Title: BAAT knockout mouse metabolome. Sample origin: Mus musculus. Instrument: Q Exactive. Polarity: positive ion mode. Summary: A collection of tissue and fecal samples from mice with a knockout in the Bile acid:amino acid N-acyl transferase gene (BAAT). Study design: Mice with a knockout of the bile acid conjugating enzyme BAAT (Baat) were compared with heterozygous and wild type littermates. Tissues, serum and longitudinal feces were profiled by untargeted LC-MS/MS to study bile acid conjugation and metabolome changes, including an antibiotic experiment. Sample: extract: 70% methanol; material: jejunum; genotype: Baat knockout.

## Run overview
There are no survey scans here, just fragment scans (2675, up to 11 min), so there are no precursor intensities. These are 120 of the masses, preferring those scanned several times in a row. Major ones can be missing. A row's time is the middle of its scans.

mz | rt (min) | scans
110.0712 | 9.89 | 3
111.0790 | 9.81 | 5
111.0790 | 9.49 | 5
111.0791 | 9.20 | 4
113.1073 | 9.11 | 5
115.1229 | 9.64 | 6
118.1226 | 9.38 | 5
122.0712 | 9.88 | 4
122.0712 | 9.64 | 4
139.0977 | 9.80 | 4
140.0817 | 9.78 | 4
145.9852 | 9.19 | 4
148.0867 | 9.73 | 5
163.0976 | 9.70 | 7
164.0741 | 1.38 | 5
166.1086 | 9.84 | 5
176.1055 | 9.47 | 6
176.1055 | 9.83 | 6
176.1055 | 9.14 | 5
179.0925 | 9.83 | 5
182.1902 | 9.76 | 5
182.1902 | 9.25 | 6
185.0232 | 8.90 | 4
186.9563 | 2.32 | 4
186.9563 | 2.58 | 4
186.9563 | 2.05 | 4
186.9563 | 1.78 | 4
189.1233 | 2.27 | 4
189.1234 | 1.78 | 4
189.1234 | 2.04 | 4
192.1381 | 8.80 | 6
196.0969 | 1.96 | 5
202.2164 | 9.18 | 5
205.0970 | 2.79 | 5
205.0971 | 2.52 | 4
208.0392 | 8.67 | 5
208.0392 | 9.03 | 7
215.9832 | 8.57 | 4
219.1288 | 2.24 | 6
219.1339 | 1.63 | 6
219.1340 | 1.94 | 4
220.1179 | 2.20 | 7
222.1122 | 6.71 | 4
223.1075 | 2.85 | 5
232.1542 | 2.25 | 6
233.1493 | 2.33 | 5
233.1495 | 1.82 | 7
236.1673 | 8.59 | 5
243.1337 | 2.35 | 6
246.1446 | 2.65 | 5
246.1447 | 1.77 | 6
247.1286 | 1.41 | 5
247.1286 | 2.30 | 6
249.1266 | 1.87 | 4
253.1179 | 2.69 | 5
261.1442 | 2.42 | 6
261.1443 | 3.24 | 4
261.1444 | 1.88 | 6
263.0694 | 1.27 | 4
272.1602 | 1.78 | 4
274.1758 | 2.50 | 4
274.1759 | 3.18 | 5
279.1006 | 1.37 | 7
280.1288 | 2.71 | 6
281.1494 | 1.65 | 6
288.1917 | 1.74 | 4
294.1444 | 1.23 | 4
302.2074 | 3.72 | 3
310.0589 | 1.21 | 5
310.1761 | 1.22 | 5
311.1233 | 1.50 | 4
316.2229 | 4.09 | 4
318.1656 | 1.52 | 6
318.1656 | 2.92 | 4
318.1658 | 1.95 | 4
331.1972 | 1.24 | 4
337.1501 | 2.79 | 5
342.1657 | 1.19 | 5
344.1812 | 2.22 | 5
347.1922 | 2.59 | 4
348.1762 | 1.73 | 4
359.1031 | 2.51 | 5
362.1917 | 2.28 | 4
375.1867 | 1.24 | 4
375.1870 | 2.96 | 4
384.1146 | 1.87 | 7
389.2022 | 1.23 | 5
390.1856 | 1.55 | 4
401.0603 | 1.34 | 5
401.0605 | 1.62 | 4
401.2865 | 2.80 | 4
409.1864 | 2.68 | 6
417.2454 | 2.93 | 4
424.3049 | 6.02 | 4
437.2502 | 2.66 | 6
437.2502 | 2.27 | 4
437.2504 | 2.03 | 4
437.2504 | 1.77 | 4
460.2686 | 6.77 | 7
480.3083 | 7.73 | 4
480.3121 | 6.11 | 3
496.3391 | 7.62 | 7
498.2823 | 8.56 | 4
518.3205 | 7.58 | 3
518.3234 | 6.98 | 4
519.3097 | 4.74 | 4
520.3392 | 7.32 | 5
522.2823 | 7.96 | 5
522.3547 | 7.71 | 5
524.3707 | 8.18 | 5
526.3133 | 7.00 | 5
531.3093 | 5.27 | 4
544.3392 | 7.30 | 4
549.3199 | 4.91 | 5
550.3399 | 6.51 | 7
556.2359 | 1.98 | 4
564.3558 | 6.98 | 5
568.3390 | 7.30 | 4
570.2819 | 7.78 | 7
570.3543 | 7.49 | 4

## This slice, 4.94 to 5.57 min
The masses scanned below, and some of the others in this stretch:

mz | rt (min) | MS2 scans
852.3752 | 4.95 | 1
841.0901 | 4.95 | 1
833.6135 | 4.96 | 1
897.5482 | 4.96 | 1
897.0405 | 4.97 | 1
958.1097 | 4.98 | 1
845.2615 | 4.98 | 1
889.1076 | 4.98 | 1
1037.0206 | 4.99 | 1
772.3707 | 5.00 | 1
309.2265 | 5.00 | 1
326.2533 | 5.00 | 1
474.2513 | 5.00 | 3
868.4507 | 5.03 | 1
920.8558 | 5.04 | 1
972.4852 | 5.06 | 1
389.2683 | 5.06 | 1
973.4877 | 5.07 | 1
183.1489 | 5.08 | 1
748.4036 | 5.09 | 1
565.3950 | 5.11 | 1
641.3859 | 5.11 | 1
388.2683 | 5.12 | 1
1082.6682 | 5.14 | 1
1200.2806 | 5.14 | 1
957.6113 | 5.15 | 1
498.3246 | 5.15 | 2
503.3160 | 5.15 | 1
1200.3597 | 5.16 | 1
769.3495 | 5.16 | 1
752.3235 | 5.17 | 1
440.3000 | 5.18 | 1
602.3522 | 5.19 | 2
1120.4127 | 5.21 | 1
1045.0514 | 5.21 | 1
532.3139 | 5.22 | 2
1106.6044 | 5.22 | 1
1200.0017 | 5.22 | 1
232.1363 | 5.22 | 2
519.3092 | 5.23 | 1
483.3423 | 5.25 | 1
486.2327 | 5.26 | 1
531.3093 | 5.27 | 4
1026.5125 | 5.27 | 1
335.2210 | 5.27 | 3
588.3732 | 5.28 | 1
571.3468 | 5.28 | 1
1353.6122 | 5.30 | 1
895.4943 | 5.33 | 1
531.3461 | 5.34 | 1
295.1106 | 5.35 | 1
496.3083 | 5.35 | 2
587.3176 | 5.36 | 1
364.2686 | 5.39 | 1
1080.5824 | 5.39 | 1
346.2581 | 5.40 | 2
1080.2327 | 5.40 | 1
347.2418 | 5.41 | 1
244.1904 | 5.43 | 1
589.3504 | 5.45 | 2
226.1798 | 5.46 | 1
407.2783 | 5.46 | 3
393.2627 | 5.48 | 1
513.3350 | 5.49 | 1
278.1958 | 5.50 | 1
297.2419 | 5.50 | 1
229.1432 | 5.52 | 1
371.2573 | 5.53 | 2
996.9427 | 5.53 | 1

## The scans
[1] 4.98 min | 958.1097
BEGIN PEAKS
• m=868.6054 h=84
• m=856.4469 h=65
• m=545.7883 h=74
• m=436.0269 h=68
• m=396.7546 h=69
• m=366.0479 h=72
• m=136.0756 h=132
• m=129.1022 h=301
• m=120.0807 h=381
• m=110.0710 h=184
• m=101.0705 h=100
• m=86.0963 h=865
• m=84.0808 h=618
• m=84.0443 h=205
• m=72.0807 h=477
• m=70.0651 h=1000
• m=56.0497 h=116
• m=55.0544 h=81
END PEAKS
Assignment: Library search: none. No formula scored well. Fragments with one fitting formula: 120.0807 C8H10N+, 86.0963 C5H12N+, 84.0808 C5H10N+, 72.0807 C4H10N+, 70.0651 C4H8N+.

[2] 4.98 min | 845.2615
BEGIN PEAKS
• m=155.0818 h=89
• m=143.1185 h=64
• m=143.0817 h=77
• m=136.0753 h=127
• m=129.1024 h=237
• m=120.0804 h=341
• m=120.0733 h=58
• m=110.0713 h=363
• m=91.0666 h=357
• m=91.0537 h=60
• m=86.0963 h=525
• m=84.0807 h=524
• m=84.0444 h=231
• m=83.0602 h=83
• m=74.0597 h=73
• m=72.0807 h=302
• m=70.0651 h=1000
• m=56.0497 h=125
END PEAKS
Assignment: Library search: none. No formula scored well. Fragments with one fitting formula: 120.0804 C8H10N+, 110.0713 C5H8N3+, 86.0963 C5H12N+, 84.0807 C5H10N+, 70.0651 C4H8N+.

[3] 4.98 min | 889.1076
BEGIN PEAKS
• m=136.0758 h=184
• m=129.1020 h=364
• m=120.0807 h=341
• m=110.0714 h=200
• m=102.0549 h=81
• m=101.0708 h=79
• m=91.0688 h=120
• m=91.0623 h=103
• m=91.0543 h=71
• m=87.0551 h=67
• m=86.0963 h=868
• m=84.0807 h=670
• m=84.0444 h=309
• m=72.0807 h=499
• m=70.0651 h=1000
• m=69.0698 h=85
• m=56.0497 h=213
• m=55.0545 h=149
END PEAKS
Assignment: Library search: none. No formula scored well. Fragments with one fitting formula: 129.1020 C6H13N2O+, 86.0963 C5H12N+, 84.0807 C5H10N+, 72.0807 C4H10N+, 70.0651 C4H8N+.

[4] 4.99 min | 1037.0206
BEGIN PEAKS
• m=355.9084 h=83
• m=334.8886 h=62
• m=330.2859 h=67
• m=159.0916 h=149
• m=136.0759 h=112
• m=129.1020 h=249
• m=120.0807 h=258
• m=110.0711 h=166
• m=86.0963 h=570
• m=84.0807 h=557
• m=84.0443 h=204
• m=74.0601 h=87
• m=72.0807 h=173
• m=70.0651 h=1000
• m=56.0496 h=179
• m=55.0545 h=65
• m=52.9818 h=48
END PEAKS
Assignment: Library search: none. No formula scored well. Fragments with one fitting formula: 129.1020 C6H13N2O+, 120.0807 C8H10N+, 86.0963 C5H12N+, 84.0807 C5H10N+, 70.0651 C4H8N+.

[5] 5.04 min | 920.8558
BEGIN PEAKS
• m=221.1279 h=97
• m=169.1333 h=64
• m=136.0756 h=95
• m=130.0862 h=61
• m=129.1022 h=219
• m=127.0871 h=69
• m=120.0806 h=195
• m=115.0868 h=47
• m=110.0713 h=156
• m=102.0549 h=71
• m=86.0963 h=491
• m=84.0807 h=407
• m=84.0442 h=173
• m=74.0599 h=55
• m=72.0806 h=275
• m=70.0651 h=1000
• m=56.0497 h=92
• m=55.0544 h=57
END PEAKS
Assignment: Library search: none. No formula scored well. Fragments with one fitting formula: 129.1022 C6H13N2O+, 86.0963 C5H12N+, 84.0807 C5H10N+, 72.0806 C4H10N+, 70.0651 C4H8N+.

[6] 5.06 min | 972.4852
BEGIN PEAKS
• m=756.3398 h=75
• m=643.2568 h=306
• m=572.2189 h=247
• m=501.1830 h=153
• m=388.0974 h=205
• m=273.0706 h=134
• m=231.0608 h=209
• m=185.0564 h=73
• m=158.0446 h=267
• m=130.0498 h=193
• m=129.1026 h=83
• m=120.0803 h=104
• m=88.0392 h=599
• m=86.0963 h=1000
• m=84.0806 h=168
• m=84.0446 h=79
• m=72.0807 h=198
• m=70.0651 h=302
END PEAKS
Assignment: Best ion formula, uncertain: C50H67N8O12+. The selected precursor is its M+1 isotope peak. Estimated probability 0.62.

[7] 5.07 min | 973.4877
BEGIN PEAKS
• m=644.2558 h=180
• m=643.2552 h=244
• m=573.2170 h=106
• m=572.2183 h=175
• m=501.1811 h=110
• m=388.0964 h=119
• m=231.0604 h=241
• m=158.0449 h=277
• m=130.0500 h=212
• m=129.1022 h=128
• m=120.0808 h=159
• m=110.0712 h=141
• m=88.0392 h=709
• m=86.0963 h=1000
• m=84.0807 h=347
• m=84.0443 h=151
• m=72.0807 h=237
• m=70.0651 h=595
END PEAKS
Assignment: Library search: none. No formula scored well. Fragments with one fitting formula: 158.0449 C6H8NO4+, 88.0392 C3H6NO2+, 86.0963 C5H12N+, 84.0807 C5H10N+, 70.0651 C4H8N+.

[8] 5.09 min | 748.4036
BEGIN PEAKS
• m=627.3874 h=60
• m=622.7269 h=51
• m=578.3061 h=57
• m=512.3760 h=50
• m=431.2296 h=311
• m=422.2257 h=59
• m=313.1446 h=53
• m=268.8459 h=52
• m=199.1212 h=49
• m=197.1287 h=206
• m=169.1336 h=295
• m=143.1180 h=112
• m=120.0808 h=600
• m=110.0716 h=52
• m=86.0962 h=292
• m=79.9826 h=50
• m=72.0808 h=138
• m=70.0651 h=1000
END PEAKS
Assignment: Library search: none. No formula scored well. Fragments with one fitting formula: 169.1336 C9H17N2O+, 120.0808 C8H10N+, 86.0962 C5H12N+, 72.0808 C4H10N+, 70.0651 C4H8N+.

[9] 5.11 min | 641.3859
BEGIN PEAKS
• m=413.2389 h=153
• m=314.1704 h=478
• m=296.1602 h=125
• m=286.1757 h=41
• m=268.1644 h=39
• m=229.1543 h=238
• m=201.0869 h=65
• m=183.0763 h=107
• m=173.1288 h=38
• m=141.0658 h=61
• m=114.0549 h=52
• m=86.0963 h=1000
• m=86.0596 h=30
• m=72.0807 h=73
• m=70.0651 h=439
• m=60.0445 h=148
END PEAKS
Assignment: Assigned product ions: 314.1704 C14H24N3O5+, 229.1543 C11H21N2O3+, 86.0963 C5H12N+, 70.0651 C4H8N+. Ion C30H53N6O9+, likely [M+H]+ of C30H52N6O9; structure open. Estimated probability 0.80.

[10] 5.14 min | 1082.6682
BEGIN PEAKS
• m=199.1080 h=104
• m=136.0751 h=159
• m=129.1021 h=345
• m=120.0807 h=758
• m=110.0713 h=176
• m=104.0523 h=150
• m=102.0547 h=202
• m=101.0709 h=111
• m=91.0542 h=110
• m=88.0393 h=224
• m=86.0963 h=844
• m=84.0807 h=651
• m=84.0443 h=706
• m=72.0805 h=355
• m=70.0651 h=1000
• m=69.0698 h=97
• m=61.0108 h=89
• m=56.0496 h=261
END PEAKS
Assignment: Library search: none. No formula scored well. Fragments with one fitting formula: 120.0807 C8H10N+, 86.0963 C5H12N+, 84.0807 C5H10N+, 84.0443 C4H6NO+, 70.0651 C4H8N+.

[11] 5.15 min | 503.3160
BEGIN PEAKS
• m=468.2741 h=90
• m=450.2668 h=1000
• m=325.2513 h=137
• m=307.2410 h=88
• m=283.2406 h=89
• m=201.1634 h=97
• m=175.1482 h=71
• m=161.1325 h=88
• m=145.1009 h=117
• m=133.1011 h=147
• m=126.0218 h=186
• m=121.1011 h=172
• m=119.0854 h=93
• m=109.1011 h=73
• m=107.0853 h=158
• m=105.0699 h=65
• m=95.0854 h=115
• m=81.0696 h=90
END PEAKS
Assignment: Tentatively CC(CC(=O)NCCS(=O)(=O)O)C1CCC2C3C(O)CC4CC(O)CCC4(C)C3CCC12C (C25H43NO6S, [M+NH4]+). Estimated probability 0.60. Likely class: Steroids and steroid derivatives.
Structure candidates for C25H43NO6S [M+NH4]+, most likely first: CC(CC(=O)NCCS(=O)(=O)O)C1CCC2C3C(O)CC4CC(O)CCC4(C)C3CCC12C: 0.60 | CC(CC(=O)NCCS(=O)(=O)O)C1CCC2C1C(C)CC1C2C(O)CC2CC(O)CCC21C: 0.08 | something else: 0.32

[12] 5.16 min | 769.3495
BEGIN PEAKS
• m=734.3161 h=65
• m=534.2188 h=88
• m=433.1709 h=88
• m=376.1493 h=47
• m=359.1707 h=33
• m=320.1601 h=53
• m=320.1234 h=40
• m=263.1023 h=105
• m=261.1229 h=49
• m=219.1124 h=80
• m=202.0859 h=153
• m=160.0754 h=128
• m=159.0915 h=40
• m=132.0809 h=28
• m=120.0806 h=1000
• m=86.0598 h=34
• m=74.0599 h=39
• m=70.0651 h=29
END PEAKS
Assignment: Best ion formula, uncertain: C36H49N8O11+. Another ion of the same compound would help confirm this. Estimated probability 0.83.

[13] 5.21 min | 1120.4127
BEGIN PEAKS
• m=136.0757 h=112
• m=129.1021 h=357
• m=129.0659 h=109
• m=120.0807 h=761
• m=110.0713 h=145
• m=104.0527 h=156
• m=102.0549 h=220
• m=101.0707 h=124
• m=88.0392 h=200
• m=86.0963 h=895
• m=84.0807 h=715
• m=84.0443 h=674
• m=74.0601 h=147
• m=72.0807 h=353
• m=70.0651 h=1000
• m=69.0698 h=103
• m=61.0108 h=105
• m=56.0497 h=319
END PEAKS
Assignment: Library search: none. No formula scored well. Fragments with one fitting formula: 120.0807 C8H10N+, 86.0963 C5H12N+, 84.0807 C5H10N+, 84.0443 C4H6NO+, 70.0651 C4H8N+.

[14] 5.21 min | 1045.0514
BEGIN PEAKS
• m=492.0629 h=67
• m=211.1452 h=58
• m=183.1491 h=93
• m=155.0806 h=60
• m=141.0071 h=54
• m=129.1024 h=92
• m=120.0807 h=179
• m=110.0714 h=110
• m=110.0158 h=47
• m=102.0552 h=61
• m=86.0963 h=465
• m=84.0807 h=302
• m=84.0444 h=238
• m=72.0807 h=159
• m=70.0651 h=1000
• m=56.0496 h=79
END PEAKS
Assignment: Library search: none. No formula scored well. Fragments with one fitting formula: 120.0807 C8H10N+, 86.0963 C5H12N+, 84.0807 C5H10N+, 84.0444 C4H6NO+, 70.0651 C4H8N+.

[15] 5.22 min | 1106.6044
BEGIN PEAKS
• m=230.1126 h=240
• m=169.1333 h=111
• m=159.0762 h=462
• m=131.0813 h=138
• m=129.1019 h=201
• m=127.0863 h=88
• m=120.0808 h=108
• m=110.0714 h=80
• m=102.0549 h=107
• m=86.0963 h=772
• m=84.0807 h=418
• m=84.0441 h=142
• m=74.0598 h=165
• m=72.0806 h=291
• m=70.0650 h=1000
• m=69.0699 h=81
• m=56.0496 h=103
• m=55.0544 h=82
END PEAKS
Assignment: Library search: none. No formula scored well. Fragments with one fitting formula: 159.0762 C6H11N2O3+, 86.0963 C5H12N+, 84.0807 C5H10N+, 72.0806 C4H10N+, 70.0650 C4H8N+.

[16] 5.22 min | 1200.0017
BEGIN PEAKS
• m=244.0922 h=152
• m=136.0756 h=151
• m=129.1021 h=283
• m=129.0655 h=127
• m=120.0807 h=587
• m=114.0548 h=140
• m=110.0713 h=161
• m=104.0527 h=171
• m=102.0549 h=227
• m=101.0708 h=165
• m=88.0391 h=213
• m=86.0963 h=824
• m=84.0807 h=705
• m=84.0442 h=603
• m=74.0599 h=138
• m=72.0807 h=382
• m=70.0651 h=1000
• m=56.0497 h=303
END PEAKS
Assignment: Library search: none. No formula scored well. Fragments with one fitting formula: 120.0807 C8H10N+, 86.0963 C5H12N+, 84.0807 C5H10N+, 84.0442 C4H6NO+, 70.0651 C4H8N+.

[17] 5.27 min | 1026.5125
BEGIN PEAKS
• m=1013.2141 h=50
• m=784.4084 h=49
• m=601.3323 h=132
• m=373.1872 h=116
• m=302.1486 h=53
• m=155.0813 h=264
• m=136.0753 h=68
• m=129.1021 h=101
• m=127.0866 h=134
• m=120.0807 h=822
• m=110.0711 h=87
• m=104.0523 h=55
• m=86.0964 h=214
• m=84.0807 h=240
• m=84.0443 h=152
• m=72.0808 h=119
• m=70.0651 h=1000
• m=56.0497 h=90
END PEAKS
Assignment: Best ion formula, uncertain: C48H84NO18S2+. Another ion of the same compound would help confirm this. Estimated probability 0.57.

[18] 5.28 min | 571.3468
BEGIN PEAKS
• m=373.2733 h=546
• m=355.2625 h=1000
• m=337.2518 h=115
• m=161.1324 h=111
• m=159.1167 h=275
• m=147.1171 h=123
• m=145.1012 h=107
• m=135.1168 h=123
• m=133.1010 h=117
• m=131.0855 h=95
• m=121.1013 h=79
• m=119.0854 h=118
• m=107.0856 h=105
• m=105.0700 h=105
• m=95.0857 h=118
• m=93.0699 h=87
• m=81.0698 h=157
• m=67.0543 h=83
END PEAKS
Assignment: Assigned ions: 373.2733 C24H37O3+, 159.1167 C12H15+. Ion C30H51O10+, likely [M+H]+ of C30H50O10; structure open. Estimated probability 0.94. Likely class: Steroids and steroid derivatives.
Structure candidates for C30H50O10 [M+H]+, most likely first: CC(CCC(=O)O)C1CCC2C3C(O)C(O)C4CC(OC5OC(CO)C(O)C(O)C5O)CCC4(C)C3CCC12C: 0.10 | CC(CCC(=O)O)C1CCC2C3C(O)C(OC4OC(CO)C(O)C(O)C4O)C4CC(O)CCC4(C)C3CCC12C (in silico): 0.06 | something else: 0.84

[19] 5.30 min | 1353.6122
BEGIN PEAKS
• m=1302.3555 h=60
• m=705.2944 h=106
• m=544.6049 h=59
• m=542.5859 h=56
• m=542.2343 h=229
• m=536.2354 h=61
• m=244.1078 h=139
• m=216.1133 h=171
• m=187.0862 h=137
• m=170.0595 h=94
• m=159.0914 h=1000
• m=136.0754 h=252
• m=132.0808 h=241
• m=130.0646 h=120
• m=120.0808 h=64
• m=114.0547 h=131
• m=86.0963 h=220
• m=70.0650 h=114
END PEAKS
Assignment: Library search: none. No formula scored well. Fragments with one fitting formula: 159.0914 C10H11N2+, 136.0754 C8H10NO+, 132.0808 C9H10N+, 114.0547 C5H8NO2+, 86.0963 C5H12N+.

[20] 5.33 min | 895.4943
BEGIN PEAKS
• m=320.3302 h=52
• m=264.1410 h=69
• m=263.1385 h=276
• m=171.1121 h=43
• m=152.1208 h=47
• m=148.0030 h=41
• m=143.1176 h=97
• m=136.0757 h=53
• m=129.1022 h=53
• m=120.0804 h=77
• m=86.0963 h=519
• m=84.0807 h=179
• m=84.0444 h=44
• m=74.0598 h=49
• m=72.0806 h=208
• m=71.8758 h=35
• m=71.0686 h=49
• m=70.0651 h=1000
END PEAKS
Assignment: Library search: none. No formula scored well. Fragments with one fitting formula: 143.1176 C7H15N2O+, 86.0963 C5H12N+, 84.0807 C5H10N+, 72.0806 C4H10N+, 70.0651 C4H8N+.

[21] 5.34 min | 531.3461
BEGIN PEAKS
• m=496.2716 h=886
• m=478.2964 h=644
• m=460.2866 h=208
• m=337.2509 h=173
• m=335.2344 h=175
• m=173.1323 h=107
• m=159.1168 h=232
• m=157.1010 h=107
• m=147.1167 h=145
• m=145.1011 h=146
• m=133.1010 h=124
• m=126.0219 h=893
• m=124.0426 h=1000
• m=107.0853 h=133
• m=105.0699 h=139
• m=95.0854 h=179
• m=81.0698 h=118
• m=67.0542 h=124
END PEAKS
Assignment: [M+NH4]+ of C27H47NO6S; a weak lead is CC(CCC(=O)NCCS(C)(=O)=O)C1CCC2C3C(O)CC4CC(O)CCC4(C)C3CC(O)C12C or something close to it. Estimated probability 0.51. Likely class: Steroids and steroid derivatives.
Structure candidates for C27H47NO6S [M+NH4]+, most likely first: CC(CCC(=O)NCCS(C)(=O)=O)C1CCC2C3C(O)CC4CC(O)CCC4(C)C3CC(O)C12C: 0.15 | CC(CCC(=O)NCCS(=O)(=O)O)C1CCC2C3C(CCC12C)C1(C)CCC(O)CC1CC3(C)O: 0.07 | CC(CCC(=O)NCCS(C)(=O)=O)C1CCC2C3C(O)C(O)C4CC(O)CCC4(C)C3CCC12C (in silico): 0.04 | something else: 0.74

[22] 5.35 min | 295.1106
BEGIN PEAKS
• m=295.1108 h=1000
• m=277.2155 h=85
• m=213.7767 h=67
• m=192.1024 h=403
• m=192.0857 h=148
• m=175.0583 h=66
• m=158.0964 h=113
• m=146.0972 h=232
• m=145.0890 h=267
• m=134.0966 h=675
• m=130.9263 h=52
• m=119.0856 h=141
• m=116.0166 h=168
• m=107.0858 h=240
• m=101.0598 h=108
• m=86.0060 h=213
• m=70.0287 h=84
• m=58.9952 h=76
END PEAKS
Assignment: Ion C14H19N2O3S+, likely [M+H]+ of C14H18N2O3S; structure open. Estimated probability 0.89. Likely class: Carboxylic acids and derivatives.

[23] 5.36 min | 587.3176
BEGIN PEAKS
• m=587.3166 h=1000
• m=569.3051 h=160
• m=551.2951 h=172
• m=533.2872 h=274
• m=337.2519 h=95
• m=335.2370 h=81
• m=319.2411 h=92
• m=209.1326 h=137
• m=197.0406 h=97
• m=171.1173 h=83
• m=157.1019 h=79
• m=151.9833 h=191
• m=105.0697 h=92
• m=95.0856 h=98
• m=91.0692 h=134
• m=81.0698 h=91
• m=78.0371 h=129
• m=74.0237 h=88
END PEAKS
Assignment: Best ion formula, uncertain: C31H48NaO9+. This scan alone may not settle the call. Estimated probability 0.78.

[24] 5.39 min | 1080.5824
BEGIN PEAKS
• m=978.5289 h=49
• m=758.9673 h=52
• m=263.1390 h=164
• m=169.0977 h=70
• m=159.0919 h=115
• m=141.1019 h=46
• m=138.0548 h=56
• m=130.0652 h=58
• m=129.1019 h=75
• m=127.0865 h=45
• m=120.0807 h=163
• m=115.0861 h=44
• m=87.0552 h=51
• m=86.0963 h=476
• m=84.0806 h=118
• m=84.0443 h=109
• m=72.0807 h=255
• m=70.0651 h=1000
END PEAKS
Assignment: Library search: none. No formula scored well. Fragments with one fitting formula: 120.0807 C8H10N+, 86.0963 C5H12N+, 84.0806 C5H10N+, 72.0807 C4H10N+, 70.0651 C4H8N+.

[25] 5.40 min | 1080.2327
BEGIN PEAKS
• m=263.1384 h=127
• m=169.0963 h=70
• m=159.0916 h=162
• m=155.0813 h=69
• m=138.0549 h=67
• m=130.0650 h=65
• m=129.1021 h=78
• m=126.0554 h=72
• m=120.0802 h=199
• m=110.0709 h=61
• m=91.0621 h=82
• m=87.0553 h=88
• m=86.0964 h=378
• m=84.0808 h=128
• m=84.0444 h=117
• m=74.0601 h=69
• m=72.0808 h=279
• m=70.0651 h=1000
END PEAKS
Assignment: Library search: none. No formula scored well. Fragments with one fitting formula: 159.0916 C10H11N2+, 120.0802 C8H10N+, 86.0964 C5H12N+, 72.0808 C4H10N+, 70.0651 C4H8N+.

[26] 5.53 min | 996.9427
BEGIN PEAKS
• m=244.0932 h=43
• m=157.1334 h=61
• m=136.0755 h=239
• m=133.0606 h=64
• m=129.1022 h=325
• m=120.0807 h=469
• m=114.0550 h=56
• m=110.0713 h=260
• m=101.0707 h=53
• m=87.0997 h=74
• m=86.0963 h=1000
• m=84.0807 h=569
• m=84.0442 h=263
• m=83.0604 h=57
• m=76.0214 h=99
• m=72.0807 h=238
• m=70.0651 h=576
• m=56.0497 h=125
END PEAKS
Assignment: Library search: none. No formula scored well. Fragments with one fitting formula: 129.1022 C6H13N2O+, 120.0807 C8H10N+, 86.0963 C5H12N+, 84.0807 C5H10N+, 70.0651 C4H8N+.

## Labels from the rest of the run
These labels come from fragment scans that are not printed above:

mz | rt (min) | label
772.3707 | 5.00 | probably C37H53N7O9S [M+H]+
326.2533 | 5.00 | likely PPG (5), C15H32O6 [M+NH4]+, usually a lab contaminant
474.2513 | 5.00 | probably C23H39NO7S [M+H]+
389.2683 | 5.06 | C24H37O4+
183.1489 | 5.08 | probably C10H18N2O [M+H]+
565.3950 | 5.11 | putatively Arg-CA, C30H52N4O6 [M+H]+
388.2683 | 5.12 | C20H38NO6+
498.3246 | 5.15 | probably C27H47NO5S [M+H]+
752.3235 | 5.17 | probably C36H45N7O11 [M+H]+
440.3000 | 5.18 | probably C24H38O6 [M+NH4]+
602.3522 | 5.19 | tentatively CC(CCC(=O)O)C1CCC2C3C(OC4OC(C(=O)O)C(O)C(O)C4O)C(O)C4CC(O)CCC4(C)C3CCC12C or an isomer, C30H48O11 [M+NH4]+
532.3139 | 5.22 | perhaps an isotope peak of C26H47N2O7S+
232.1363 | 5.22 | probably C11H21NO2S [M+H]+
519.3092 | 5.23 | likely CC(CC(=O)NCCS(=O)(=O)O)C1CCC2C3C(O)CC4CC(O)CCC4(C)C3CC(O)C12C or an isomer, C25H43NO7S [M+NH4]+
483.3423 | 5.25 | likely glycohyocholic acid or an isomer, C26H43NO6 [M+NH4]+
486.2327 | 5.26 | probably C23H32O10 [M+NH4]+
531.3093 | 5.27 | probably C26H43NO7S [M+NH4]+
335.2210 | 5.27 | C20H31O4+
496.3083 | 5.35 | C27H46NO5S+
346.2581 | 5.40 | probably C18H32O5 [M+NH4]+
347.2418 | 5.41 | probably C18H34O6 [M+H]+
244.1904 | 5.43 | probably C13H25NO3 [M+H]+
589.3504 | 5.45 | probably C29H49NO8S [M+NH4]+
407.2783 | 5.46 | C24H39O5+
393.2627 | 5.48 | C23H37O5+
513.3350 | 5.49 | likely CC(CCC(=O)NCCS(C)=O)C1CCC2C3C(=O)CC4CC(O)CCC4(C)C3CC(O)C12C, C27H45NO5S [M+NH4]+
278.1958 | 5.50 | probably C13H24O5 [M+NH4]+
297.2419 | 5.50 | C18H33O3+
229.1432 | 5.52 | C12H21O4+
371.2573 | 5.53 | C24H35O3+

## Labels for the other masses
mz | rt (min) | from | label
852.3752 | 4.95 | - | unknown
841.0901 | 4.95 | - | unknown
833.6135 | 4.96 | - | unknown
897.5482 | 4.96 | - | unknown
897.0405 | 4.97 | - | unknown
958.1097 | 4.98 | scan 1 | unknown
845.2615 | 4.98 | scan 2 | unknown
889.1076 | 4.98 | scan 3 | unknown
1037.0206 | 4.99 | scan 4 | unknown
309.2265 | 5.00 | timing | probably [M+H]+ of the molecule that gives 326.2533 (likely PPG (5)), usually a lab contaminant
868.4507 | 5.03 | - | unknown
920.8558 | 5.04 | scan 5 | unknown
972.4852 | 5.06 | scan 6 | perhaps an isotope peak of C50H67N8O12+
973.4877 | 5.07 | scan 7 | unknown
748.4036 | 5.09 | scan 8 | unknown
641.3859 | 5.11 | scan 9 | probably C30H52N6O9 [M+H]+
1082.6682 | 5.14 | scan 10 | unknown
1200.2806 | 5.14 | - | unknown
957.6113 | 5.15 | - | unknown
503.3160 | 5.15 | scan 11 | tentatively CC(CC(=O)NCCS(=O)(=O)O)C1CCC2C3C(O)CC4CC(O)CCC4(C)C3CCC12C, C25H43NO6S [M+NH4]+
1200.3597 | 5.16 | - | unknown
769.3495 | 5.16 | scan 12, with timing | probably [M+NH4]+ of the molecule that gives 752.3235 (C36H45N7O11)
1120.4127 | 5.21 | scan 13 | unknown
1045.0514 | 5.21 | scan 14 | unknown
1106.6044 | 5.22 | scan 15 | unknown
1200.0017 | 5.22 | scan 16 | unknown
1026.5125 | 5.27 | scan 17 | tentatively C48H84NO18S2+
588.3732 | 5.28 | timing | probably [M+NH4]+ of the molecule that gives 571.3468 (C30H50O10)
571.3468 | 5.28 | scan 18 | probably C30H50O10 [M+H]+
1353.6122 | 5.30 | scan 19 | unknown
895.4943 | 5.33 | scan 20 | unknown
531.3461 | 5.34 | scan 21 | tentatively CC(CCC(=O)NCCS(C)(=O)=O)C1CCC2C3C(O)CC4CC(O)CCC4(C)C3CC(O)C12C or an isomer, C27H47NO6S [M+NH4]+
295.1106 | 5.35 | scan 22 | probably C14H18N2O3S [M+H]+
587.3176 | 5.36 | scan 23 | tentatively C31H48NaO9+
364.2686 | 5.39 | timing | probably [M+NH4]+ of the molecule that gives 347.2418 (C18H34O6)
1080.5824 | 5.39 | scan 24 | unknown
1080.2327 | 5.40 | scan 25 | unknown
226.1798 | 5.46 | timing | probably [M+H-H2O]+ of the molecule that gives 244.1904 (C13H25NO3)
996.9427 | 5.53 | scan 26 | unknown

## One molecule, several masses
- At 5.00 min, 2 masses probably come from one molecule, likely PPG (5) (C15H32O6), usually a lab contaminant: 326.2533 [M+NH4]+ and 309.2265 [M+H]+.
- At 5.17 min, 2 masses probably come from one molecule, C36H45N7O11: 752.3235 [M+H]+ and 769.3495 [M+NH4]+.
- At 5.28 min, 2 masses probably come from one molecule, C30H50O10: 571.3468 [M+H]+ and 588.3732 [M+NH4]+.
- At 5.41 min, 2 masses probably come from one molecule, C18H34O6: 347.2418 [M+H]+ and 364.2686 [M+NH4]+.
- At 5.43 min, 2 masses probably come from one molecule, C13H25NO3: 244.1904 [M+H]+ and 226.1798 [M+H-H2O]+.